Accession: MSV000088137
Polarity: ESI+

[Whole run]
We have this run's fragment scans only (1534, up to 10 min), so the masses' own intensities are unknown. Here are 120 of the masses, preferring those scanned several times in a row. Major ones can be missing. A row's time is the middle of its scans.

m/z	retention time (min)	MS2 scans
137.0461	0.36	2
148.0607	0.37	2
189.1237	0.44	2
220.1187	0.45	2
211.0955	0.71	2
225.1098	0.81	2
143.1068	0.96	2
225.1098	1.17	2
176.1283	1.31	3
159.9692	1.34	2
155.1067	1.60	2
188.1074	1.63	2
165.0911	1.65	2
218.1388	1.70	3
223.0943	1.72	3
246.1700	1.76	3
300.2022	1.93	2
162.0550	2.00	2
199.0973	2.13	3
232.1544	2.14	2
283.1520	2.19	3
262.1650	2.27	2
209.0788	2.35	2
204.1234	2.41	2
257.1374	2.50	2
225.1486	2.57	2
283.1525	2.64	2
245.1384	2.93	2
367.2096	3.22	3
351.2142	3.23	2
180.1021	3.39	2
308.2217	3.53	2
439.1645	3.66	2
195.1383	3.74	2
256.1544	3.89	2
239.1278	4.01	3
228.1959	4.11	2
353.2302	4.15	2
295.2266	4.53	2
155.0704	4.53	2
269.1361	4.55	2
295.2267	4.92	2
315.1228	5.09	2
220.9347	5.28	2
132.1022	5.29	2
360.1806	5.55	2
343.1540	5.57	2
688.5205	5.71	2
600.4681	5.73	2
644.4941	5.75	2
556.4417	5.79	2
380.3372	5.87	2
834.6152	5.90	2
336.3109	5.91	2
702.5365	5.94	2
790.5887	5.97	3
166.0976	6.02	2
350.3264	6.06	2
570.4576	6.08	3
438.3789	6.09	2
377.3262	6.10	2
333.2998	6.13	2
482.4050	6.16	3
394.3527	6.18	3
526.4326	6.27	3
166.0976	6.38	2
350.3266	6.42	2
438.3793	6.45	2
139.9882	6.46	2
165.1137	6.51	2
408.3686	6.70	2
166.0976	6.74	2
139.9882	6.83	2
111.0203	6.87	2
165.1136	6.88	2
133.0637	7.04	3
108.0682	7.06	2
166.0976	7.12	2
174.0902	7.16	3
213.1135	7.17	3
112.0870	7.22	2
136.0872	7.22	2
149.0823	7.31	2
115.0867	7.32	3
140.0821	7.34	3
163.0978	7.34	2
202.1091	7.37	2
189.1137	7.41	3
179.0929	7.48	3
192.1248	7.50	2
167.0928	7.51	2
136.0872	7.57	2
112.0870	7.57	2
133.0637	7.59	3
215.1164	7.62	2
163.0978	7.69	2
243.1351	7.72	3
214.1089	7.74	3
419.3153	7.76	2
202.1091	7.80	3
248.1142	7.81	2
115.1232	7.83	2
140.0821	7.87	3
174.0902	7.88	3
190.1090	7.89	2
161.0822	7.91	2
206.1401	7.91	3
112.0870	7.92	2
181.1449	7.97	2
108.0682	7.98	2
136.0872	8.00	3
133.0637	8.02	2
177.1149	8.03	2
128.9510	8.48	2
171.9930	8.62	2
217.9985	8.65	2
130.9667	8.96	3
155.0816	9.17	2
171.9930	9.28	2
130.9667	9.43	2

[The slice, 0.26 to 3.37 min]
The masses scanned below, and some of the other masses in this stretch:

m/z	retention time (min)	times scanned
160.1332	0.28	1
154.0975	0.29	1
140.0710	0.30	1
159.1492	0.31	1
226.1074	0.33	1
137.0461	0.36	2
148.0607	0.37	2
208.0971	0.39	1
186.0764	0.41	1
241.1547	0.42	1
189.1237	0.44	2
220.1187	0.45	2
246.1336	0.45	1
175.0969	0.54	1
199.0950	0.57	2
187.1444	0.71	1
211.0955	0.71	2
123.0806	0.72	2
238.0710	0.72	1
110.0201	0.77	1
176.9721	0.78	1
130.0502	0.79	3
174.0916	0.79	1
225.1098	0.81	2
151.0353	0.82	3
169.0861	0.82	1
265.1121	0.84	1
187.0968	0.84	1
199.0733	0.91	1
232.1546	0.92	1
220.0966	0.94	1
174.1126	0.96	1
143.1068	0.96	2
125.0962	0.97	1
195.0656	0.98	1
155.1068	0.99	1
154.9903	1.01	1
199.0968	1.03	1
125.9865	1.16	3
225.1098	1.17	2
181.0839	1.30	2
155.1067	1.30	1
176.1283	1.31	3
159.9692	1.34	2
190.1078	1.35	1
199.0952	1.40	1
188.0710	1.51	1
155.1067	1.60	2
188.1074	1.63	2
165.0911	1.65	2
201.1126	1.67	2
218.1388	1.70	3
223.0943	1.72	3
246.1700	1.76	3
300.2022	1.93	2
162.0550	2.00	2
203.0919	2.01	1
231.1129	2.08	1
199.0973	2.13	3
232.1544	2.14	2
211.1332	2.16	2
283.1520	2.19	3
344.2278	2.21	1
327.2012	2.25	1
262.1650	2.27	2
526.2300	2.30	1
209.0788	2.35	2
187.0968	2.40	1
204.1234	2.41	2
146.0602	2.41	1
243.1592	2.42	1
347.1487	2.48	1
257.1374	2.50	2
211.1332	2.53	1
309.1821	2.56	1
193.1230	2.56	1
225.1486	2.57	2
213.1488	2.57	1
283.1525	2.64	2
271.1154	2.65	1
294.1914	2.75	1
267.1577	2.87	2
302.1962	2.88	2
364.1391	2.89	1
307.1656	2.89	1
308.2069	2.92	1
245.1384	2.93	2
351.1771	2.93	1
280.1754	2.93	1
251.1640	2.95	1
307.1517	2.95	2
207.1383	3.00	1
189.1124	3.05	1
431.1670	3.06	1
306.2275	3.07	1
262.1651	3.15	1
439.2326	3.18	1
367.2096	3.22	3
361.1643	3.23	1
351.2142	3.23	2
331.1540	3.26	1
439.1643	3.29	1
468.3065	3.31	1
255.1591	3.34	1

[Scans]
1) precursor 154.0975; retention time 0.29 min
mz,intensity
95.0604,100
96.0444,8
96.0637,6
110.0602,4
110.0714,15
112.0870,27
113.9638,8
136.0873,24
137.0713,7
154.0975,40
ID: [M+H]+ of C7H11N3O, probably N-Acetylhistamine, CC(=O)NCCc1c[nH]cn1. (p = 0.89).
Assigned peaks:
m/z 95.0604 C5H7N2+
m/z 96.0444 C5H6NO+
m/z 110.0602 C6H8NO+
m/z 110.0714 C5H8N3+
m/z 112.0870 C5H10N3+
m/z 136.0873 C7H10N3+
m/z 137.0713 C7H9N2O+
m/z 154.0975 C7H12N3O+ precursor
Candidates for C7H11N3O [M+H]+, with the chance of each:
N-Acetylhistamine, CC(=O)NCCc1c[nH]cn1: 0.89
not listed: 0.11

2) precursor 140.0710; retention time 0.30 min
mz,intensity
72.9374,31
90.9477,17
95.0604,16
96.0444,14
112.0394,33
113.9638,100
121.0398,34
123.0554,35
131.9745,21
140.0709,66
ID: Mass differences fit C2H4 to 112.0394. By mass alone: 112.0394 C5H6NO2+, 96.0444 C5H6NO+, 95.0604 C5H7N2+.

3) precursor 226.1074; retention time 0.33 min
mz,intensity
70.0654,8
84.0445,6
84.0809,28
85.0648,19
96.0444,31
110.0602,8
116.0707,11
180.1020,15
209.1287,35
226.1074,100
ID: Ion C11H16NO4+, likely [M+H]+ of C11H15NO4; structure open. (p = 0.79).
Assigned peaks:
m/z 70.0654 C4H8N+
m/z 84.0445 C4H6NO+
m/z 84.0809 C5H10N+
m/z 85.0648 C5H9O+
m/z 96.0444 C5H6NO+
m/z 110.0602 C6H8NO+
m/z 116.0707 C5H10NO2+
m/z 180.1020 C10H14NO2+
m/z 226.1074 C11H16NO4+ precursor

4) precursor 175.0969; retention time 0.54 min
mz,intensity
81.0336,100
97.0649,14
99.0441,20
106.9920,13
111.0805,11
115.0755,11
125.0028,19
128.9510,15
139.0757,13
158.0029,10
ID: Ion C8H15O4+, likely [M+H]+ of C8H14O4; structure open. (p = 0.80).
Assigned peaks:
m/z 81.0336 C5H5O+
m/z 97.0649 C6H9O+
m/z 99.0441 C5H7O2+
m/z 111.0805 C7H11O+
m/z 115.0755 C6H11O2+
m/z 139.0757 C8H11O2+

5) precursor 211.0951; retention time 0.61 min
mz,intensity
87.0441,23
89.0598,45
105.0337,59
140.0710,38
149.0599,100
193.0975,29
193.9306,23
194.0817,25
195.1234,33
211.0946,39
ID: By mass alone: 140.0710 C7H10NO2+, 89.0598 C4H9O2+, 87.0441 C4H7O2+.

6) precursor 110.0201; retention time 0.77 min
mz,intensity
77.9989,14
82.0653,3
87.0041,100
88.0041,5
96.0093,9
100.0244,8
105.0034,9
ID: Reads as inorganic or metal-containing ion. A better scan would help confirm this. (p = 0.89)

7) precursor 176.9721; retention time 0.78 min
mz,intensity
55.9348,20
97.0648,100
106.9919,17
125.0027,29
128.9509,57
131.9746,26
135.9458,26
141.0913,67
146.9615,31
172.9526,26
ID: Reads as inorganic or metal-containing ion. (p = 0.80)

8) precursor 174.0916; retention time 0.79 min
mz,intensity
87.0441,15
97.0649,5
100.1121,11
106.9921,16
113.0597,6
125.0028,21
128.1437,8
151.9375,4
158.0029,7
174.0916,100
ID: Ion formula probably C11H12NO+. A better scan would help confirm this.

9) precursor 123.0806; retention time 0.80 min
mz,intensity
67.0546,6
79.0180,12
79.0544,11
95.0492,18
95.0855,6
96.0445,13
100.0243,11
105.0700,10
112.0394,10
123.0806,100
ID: Ion C8H11O+, likely [M+H]+ of C8H10O; structure open.

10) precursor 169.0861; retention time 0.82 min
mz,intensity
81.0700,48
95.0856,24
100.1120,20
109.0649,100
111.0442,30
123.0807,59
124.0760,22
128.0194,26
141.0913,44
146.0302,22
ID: Mass differences fit CO to 141.0913, CH2O2 to 123.0807, C2H4O2 to 109.0649, C2H2O3 to 95.0856. By mass alone: 141.0913 C8H13O2+, 124.0760 C7H10NO+, 123.0807 C8H11O+, 111.0442 C6H7O2+, 109.0649 C7H9O+, 95.0856 C7H11+, 81.0700 C6H9+.

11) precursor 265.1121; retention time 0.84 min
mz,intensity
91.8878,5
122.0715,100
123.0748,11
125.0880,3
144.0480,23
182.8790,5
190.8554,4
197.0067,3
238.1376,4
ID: Ion formula C12H17N4OS+; adduct and structure open. A better scan would help confirm this. (p = 0.98).
Assigned peaks:
m/z 122.0715 C6H8N3+
m/z 144.0480 C6H10NOS+

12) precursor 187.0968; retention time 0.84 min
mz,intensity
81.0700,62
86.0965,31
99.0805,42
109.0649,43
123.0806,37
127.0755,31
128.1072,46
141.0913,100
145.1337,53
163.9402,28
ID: Mass differences fit CH2O2 to 141.0913, C2H4O2 to 127.0755, CH2O2 + H2O to 123.0806. By mass alone: 141.0913 C8H13O2+, 127.0755 C7H11O2+, 123.0806 C8H11O+, 109.0649 C7H9O+, 99.0805 C6H11O+, 81.0700 C6H9+.

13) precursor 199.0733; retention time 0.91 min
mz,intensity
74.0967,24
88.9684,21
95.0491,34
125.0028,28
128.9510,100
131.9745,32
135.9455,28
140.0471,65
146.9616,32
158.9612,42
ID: Likely calcium adduct ion: CaC5H16N2O2Na+. A better scan would help confirm this. (p = 0.72)

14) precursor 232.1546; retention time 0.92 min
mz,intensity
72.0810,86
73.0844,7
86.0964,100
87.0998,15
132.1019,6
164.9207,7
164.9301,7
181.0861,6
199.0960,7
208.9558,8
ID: Ion formula C11H22NO4+; adduct and structure open. A better scan would help confirm this. (p = 0.98).
Assigned peaks:
m/z 72.0810 C4H10N+
m/z 86.0964 C5H12N+
m/z 132.1019 C6H14NO2+

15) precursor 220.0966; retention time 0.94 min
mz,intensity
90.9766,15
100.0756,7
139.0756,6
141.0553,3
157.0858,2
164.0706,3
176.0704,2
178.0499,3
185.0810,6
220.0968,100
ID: Ion formula C12H14NO3+; adduct and structure open. A better scan would help confirm this.

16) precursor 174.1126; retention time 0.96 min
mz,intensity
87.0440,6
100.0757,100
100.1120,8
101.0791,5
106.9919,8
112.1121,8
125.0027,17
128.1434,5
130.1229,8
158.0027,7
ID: Ion C8H16NO3+, likely [M+H]+ of C8H15NO3; structure open. (p = 0.71).
Assigned peaks:
m/z 87.0440 C4H7O2+
m/z 100.0757 C5H10NO+
m/z 100.1120 C6H14N+
m/z 112.1121 C7H14N+
m/z 130.1229 C7H16NO+

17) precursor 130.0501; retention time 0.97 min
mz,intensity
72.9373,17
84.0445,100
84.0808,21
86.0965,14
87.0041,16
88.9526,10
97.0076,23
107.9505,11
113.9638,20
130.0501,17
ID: Ion C5H8NO3+, likely [M+H]+ of C5H7NO3; structure open.

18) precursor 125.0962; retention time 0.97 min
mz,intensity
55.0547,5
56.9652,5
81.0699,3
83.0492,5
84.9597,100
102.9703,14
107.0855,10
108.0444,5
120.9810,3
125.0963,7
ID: Ion formula probably C8H13O+. Possibly formed in the source. Some main peaks are unassigned, so the spectrum may be mixed.

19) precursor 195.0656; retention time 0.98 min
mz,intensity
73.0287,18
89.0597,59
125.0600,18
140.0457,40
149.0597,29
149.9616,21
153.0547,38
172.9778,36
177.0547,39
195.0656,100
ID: Ion C10H11O4+, likely [M+H]+ of C10H10O4; structure open.

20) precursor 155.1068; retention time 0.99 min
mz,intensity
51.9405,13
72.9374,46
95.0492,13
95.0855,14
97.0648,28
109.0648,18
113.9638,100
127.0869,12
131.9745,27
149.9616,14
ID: Ion C9H15O2+, likely [M+H]+ of C9H14O2; structure open. Some main peaks are unassigned, so the spectrum may be mixed.

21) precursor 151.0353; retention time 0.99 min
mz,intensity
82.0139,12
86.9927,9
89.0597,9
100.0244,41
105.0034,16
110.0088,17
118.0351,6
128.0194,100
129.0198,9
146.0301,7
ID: Likely magnesium adduct ion: MgC5H7N2O2+. (p = 0.79)

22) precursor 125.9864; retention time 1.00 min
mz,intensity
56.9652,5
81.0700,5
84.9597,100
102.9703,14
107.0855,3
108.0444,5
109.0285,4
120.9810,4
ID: Likely calcium adduct ion: CaC3H4NO2+. (p = 0.65)

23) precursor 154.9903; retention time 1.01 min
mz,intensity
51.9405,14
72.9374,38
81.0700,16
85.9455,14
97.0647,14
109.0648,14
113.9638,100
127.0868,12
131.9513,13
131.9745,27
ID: Reads as inorganic or metal-containing ion. (p = 0.80)

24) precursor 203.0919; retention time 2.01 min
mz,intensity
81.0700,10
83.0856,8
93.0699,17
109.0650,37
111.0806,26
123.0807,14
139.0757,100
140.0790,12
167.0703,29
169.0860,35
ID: Ion C9H15O5+, likely [M+H]+ of C9H14O5; structure open. (p = 0.87).
Assigned peaks:
m/z 81.0700 C6H9+
m/z 83.0856 C6H11+
m/z 93.0699 C7H9+
m/z 109.0650 C7H9O+
m/z 111.0806 C7H11O+
m/z 123.0807 C8H11O+
m/z 139.0757 C8H11O2+
m/z 167.0703 C9H11O3+

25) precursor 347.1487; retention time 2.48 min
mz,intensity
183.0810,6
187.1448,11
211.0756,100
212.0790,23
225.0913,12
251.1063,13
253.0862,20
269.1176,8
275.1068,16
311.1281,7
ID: [M+H]+ of C19H22O6; a weak lead is Oc1ccc2cc1-c1cc(ccc1O)CC(O)C(O)CC(O)C(O)C2 or something close to it. (p = 0.50).
Assigned peaks:
m/z 183.0810 C13H11O+
m/z 211.0756 C14H11O2+
m/z 225.0913 C15H13O2+
m/z 251.1063 C17H15O2+
m/z 253.0862 C16H13O3+
m/z 269.1176 C17H17O3+
m/z 275.1068 C19H15O2+
m/z 311.1281 C19H19O4+
Candidates for C19H22O6 [M+H]+, with the chance of each:
Oc1ccc2cc1-c1cc(ccc1O)CC(O)C(O)CC(O)C(O)C2: 0.35
Oc1ccc2cc1-c1cc(ccc1O)CC(O)C(O)C(O)CC(O)C2: 0.11
not listed: 0.54

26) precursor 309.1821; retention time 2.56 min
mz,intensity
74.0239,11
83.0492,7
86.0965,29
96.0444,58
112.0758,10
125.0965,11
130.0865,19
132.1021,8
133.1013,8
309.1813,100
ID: Ion formula probably C16H25N2O4+. A better scan would help confirm this. (p = 0.66).
Assigned peaks:
m/z 74.0239 C2H4NO2+
m/z 83.0492 C5H7O+
m/z 86.0965 C5H12N+
m/z 96.0444 C5H6NO+
m/z 112.0758 C6H10NO+
m/z 125.0965 C8H13O+
m/z 130.0865 C6H12NO2+
m/z 132.1021 C6H14NO2+
m/z 133.1013 C10H13+
m/z 309.1813 C16H25N2O4+ precursor

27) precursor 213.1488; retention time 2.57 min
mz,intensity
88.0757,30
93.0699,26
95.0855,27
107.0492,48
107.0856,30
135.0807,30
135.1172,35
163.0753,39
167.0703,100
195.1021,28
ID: Ion C12H21O3+, likely [M+H]+ of C12H20O3; structure open. (p = 0.92).
Assigned peaks:
m/z 93.0699 C7H9+
m/z 95.0855 C7H11+
m/z 107.0492 C7H7O+
m/z 107.0856 C8H11+
m/z 135.0807 C9H11O+
m/z 135.1172 C10H15+

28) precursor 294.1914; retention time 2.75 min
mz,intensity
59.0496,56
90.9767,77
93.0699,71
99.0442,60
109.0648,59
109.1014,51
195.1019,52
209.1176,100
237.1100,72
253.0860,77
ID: Ion C13H28NO6+, likely [M+NH4]+ of C13H24O6; structure open. A better scan would help confirm this. (p = 0.70).
Assigned peaks:
m/z 59.0496 C3H7O+
m/z 93.0699 C7H9+
m/z 99.0442 C5H7O2+
m/z 109.0648 C7H9O+
m/z 109.1014 C8H13+
m/z 195.1019 C11H15O3+
m/z 209.1176 C12H17O3+

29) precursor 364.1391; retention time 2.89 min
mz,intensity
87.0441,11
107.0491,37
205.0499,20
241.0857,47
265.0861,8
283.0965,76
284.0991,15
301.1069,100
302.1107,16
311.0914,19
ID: Ion C18H22NO7+, likely [M+NH4]+ of C18H18O7; structure open. (p = 0.98).
Assigned peaks:
m/z 87.0441 C4H7O2+
m/z 107.0491 C7H7O+
m/z 205.0499 C11H9O4+
m/z 241.0857 C15H13O3+
m/z 265.0861 C17H13O3+
m/z 283.0965 C17H15O4+
m/z 301.1069 C17H17O5+
m/z 311.0914 C18H15O5+

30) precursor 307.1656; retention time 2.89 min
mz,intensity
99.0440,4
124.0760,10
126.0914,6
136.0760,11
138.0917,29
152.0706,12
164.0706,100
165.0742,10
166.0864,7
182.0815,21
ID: Ion formula C16H23N2O4+; adduct and structure open. (p = 0.99).
Assigned peaks:
m/z 99.0440 C5H7O2+
m/z 124.0760 C7H10NO+
m/z 126.0914 C7H12NO+
m/z 136.0760 C8H10NO+
m/z 138.0917 C8H12NO+
m/z 152.0706 C8H10NO2+
m/z 164.0706 C9H10NO2+
m/z 166.0864 C9H12NO2+
m/z 182.0815 C9H12NO3+

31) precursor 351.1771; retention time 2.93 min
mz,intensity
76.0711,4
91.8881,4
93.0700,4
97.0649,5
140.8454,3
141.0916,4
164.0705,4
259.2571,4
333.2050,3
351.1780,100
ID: Ion formula C17H28NaO6+; adduct and structure open. A better scan would help confirm this.

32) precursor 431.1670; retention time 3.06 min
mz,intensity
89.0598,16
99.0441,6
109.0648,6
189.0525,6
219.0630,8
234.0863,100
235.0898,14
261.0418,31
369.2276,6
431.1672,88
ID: Ion C21H28NaO8+, likely [M+Na]+ of C21H28O8; structure open. (p = 0.93).
Assigned peaks:
m/z 89.0598 C4H9O2+
m/z 99.0441 C5H7O2+
m/z 109.0648 C7H9O+
m/z 189.0525 C9H10NaO3+
m/z 219.0630 C10H12NaO4+
m/z 234.0863 C11H15NaO4+•
m/z 431.1672 C21H28NaO8+ precursor
Candidates for C21H28O8 [M+Na]+, with the chance of each:
COc1cc(C(O)C(CO)Oc2c(OC)cc(CCCO)cc2OC)ccc1O: 0.49
not listed: 0.51

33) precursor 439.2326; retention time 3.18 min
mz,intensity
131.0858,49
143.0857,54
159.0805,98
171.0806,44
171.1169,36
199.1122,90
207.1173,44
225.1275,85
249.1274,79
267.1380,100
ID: Ion formula C23H35O8+; adduct and structure open. (p = 0.93).
Assigned peaks:
m/z 131.0858 C10H11+
m/z 143.0857 C11H11+
m/z 159.0805 C11H11O+
m/z 171.0806 C12H11O+
m/z 171.1169 C13H15+
m/z 199.1122 C14H15O+
m/z 207.1173 C16H15+
m/z 225.1275 C16H17O+

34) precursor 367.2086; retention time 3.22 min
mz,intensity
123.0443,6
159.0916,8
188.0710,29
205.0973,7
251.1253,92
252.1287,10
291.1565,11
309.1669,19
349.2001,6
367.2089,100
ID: Ion C18H32NaO6+, likely [M+Na]+ of C18H32O6; structure open. (p = 0.81).
Assigned peaks:
m/z 123.0443 C7H7O2+
m/z 251.1253 C12H20NaO4+
m/z 291.1565 C15H24NaO4+
m/z 309.1669 C15H26NaO5+
m/z 367.2089 C18H32NaO6+ precursor

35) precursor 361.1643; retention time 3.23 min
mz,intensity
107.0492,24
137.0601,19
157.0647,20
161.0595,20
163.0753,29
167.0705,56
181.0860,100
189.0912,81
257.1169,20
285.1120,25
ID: Ion formula C20H25O6+; adduct and structure open. (p = 1.00).
Assigned peaks:
m/z 107.0492 C7H7O+
m/z 137.0601 C8H9O2+
m/z 157.0647 C11H9O+
m/z 161.0595 C10H9O2+
m/z 163.0753 C10H11O2+
m/z 167.0705 C9H11O3+
m/z 181.0860 C10H13O3+
m/z 189.0912 C12H13O2+
m/z 257.1169 C16H17O3+
m/z 285.1120 C17H17O4+

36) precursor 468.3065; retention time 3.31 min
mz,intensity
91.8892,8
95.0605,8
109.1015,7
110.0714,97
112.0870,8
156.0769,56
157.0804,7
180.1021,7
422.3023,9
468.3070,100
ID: Ion C24H42N3O6+, likely [M+H]+ of C24H41N3O6; structure open. (p = 0.91).
Assigned peaks:
m/z 95.0605 C5H7N2+
m/z 109.1015 C8H13+
m/z 110.0714 C5H8N3+
m/z 112.0870 C5H10N3+
m/z 156.0769 C6H10N3O2+
m/z 180.1021 C10H14NO2+
m/z 422.3023 C23H40N3O4+
m/z 468.3070 C24H42N3O6+ precursor

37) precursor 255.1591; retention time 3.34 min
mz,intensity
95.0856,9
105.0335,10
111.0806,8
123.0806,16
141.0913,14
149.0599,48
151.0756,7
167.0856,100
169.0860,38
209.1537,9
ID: Ion formula C14H23O4+; adduct and structure open. (p = 0.93).
Assigned peaks:
m/z 95.0856 C7H11+
m/z 105.0335 C7H5O+
m/z 111.0806 C7H11O+
m/z 123.0806 C8H11O+
m/z 141.0913 C8H13O2+
m/z 151.0756 C9H11O2+
m/z 167.0856 C13H11+
m/z 169.0860 C9H13O3+
m/z 209.1537 C13H21O2+

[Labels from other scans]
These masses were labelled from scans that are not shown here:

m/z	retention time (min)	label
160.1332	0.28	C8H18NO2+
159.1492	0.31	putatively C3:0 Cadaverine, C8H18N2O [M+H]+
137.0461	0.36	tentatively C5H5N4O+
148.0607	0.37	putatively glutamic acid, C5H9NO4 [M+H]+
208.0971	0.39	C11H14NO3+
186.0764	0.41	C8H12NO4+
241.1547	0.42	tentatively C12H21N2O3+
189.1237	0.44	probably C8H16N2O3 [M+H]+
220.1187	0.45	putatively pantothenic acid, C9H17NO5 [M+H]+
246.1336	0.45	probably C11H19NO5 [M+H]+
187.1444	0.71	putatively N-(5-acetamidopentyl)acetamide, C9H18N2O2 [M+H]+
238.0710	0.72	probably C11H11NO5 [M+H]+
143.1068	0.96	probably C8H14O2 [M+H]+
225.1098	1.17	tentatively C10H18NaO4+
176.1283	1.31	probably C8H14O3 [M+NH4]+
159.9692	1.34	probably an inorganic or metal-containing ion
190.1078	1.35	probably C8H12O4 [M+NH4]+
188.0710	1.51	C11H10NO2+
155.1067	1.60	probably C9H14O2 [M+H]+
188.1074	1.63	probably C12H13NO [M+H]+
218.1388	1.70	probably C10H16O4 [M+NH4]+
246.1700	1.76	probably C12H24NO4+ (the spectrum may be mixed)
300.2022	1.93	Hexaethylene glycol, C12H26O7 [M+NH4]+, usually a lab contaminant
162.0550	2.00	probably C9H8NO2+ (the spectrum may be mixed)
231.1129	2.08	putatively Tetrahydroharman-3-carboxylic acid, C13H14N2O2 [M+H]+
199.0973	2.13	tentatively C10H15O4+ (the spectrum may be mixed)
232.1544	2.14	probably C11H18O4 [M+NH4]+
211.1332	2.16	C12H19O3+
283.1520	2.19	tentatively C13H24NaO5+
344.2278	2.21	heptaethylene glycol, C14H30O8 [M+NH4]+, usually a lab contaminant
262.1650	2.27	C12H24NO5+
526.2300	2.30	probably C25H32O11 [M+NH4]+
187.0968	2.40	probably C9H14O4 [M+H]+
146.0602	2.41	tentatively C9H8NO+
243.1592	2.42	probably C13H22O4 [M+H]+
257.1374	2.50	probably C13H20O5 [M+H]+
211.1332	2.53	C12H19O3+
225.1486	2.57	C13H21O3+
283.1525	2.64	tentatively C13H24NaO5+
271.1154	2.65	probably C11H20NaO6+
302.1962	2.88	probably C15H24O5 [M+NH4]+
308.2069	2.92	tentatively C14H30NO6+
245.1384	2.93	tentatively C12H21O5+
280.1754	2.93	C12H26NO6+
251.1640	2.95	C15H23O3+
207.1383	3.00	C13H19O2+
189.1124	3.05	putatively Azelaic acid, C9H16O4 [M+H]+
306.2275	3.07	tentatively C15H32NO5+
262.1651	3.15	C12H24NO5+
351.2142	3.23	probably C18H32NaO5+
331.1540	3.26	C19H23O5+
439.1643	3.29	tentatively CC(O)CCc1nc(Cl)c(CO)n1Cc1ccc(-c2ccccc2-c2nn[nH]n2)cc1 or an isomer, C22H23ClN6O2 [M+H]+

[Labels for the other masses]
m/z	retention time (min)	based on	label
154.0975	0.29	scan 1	likely N-Acetylhistamine, C7H11N3O [M+H]+
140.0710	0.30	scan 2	unassigned
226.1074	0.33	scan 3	probably C11H15NO4 [M+H]+
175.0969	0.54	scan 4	probably C8H14O4 [M+H]+
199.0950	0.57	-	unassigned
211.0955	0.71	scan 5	unassigned
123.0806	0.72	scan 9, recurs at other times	probably C8H10O [M+H]+ (perhaps background, or a peak's tail)
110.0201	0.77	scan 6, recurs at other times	probably an inorganic or metal-containing ion (perhaps background, or a peak's tail)
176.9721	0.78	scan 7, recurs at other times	probably an inorganic or metal-containing ion (perhaps background, or a peak's tail)
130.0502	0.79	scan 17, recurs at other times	probably C5H7NO3 [M+H]+ (perhaps background, or a peak's tail)
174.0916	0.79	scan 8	tentatively C11H12NO+
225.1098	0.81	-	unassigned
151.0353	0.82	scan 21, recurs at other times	probably a magnesium adduct ion (perhaps background, or a peak's tail)
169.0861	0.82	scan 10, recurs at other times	unassigned (perhaps background, or a peak's tail)
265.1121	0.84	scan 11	probably C12H17N4OS+
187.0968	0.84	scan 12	unassigned
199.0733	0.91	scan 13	probably a calcium adduct ion
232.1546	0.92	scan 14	probably C11H22NO4+
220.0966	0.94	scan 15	probably C12H14NO3+
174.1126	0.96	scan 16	probably C8H15NO3 [M+H]+
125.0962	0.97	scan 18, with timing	probably [M+H-H2O]+ of the molecule that gives 143.1068 (C8H14O2)
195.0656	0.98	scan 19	probably C10H10O4 [M+H]+
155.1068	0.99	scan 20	probably C9H14O2 [M+H]+ (the spectrum may be mixed)
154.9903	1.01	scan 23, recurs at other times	probably an inorganic or metal-containing ion (perhaps background, or a peak's tail)
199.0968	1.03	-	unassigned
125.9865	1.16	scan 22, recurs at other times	probably a calcium adduct ion (perhaps background, or a peak's tail)
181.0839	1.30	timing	probably [M+Na]+ of the molecule that gives 176.1283 (C8H14O3)
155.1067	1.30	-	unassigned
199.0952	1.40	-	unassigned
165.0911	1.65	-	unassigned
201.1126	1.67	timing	probably [M+H]+ of the molecule that gives 218.1388 (C10H16O4)
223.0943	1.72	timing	probably [M+Na]+ of the molecule that gives 218.1388 (C10H16O4)
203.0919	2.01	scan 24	probably C9H14O5 [M+H]+
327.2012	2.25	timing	probably [M+H]+ of the molecule that gives 344.2278 (heptaethylene glycol), usually a lab contaminant
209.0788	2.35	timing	probably [M+Na]+ of the molecule that gives 187.0968 (C9H14O4)
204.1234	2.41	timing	probably [M+NH4]+ of the molecule that gives 187.0968 (C9H14O4)
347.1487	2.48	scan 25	tentatively Oc1ccc2cc1-c1cc(ccc1O)CC(O)C(O)CC(O)C(O)C2 or an isomer, C19H22O6 [M+H]+
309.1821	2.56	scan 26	tentatively C16H25N2O4+
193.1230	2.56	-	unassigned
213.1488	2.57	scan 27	probably C12H20O3 [M+H]+
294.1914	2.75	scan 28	probably C13H24O6 [M+NH4]+
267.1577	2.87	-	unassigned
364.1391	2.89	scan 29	probably C18H18O7 [M+NH4]+
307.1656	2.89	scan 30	C16H23N2O4+
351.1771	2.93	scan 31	probably C17H28NaO6+
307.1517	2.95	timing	probably [M+Na]+ of the molecule that gives 302.1962 (C15H24O5)
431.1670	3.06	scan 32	probably C21H28O8 [M+Na]+
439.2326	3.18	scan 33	C23H35O8+
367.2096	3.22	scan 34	probably C18H32O6 [M+Na]+
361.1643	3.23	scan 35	C20H25O6+
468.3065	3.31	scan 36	probably C24H41N3O6 [M+H]+
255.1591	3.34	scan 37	C14H23O4+

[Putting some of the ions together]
- At 0.96 min, 2 masses probably come from one molecule, C8H14O2: 143.1068 [M+H]+ and 125.0962 [M+H-H2O]+.
- At 1.31 min, 2 masses probably come from one molecule, C8H14O3: 176.1283 [M+NH4]+ and 181.0839 [M+Na]+.
- At 1.70 min, 3 masses probably come from one molecule, C10H16O4: 218.1388 [M+NH4]+, 201.1126 [M+H]+ and 223.0943 [M+Na]+.
- At 2.21 min, 2 masses probably come from one molecule, heptaethylene glycol (C14H30O8), usually a lab contaminant: 344.2278 [M+NH4]+ and 327.2012 [M+H]+.
- At 2.40 min, 3 masses probably come from one molecule, C9H14O4: 187.0968 [M+H]+, 209.0788 [M+Na]+ and 204.1234 [M+NH4]+.
- At 2.88 min, 2 masses probably come from one molecule, C15H24O5: 302.1962 [M+NH4]+ and 307.1517 [M+Na]+.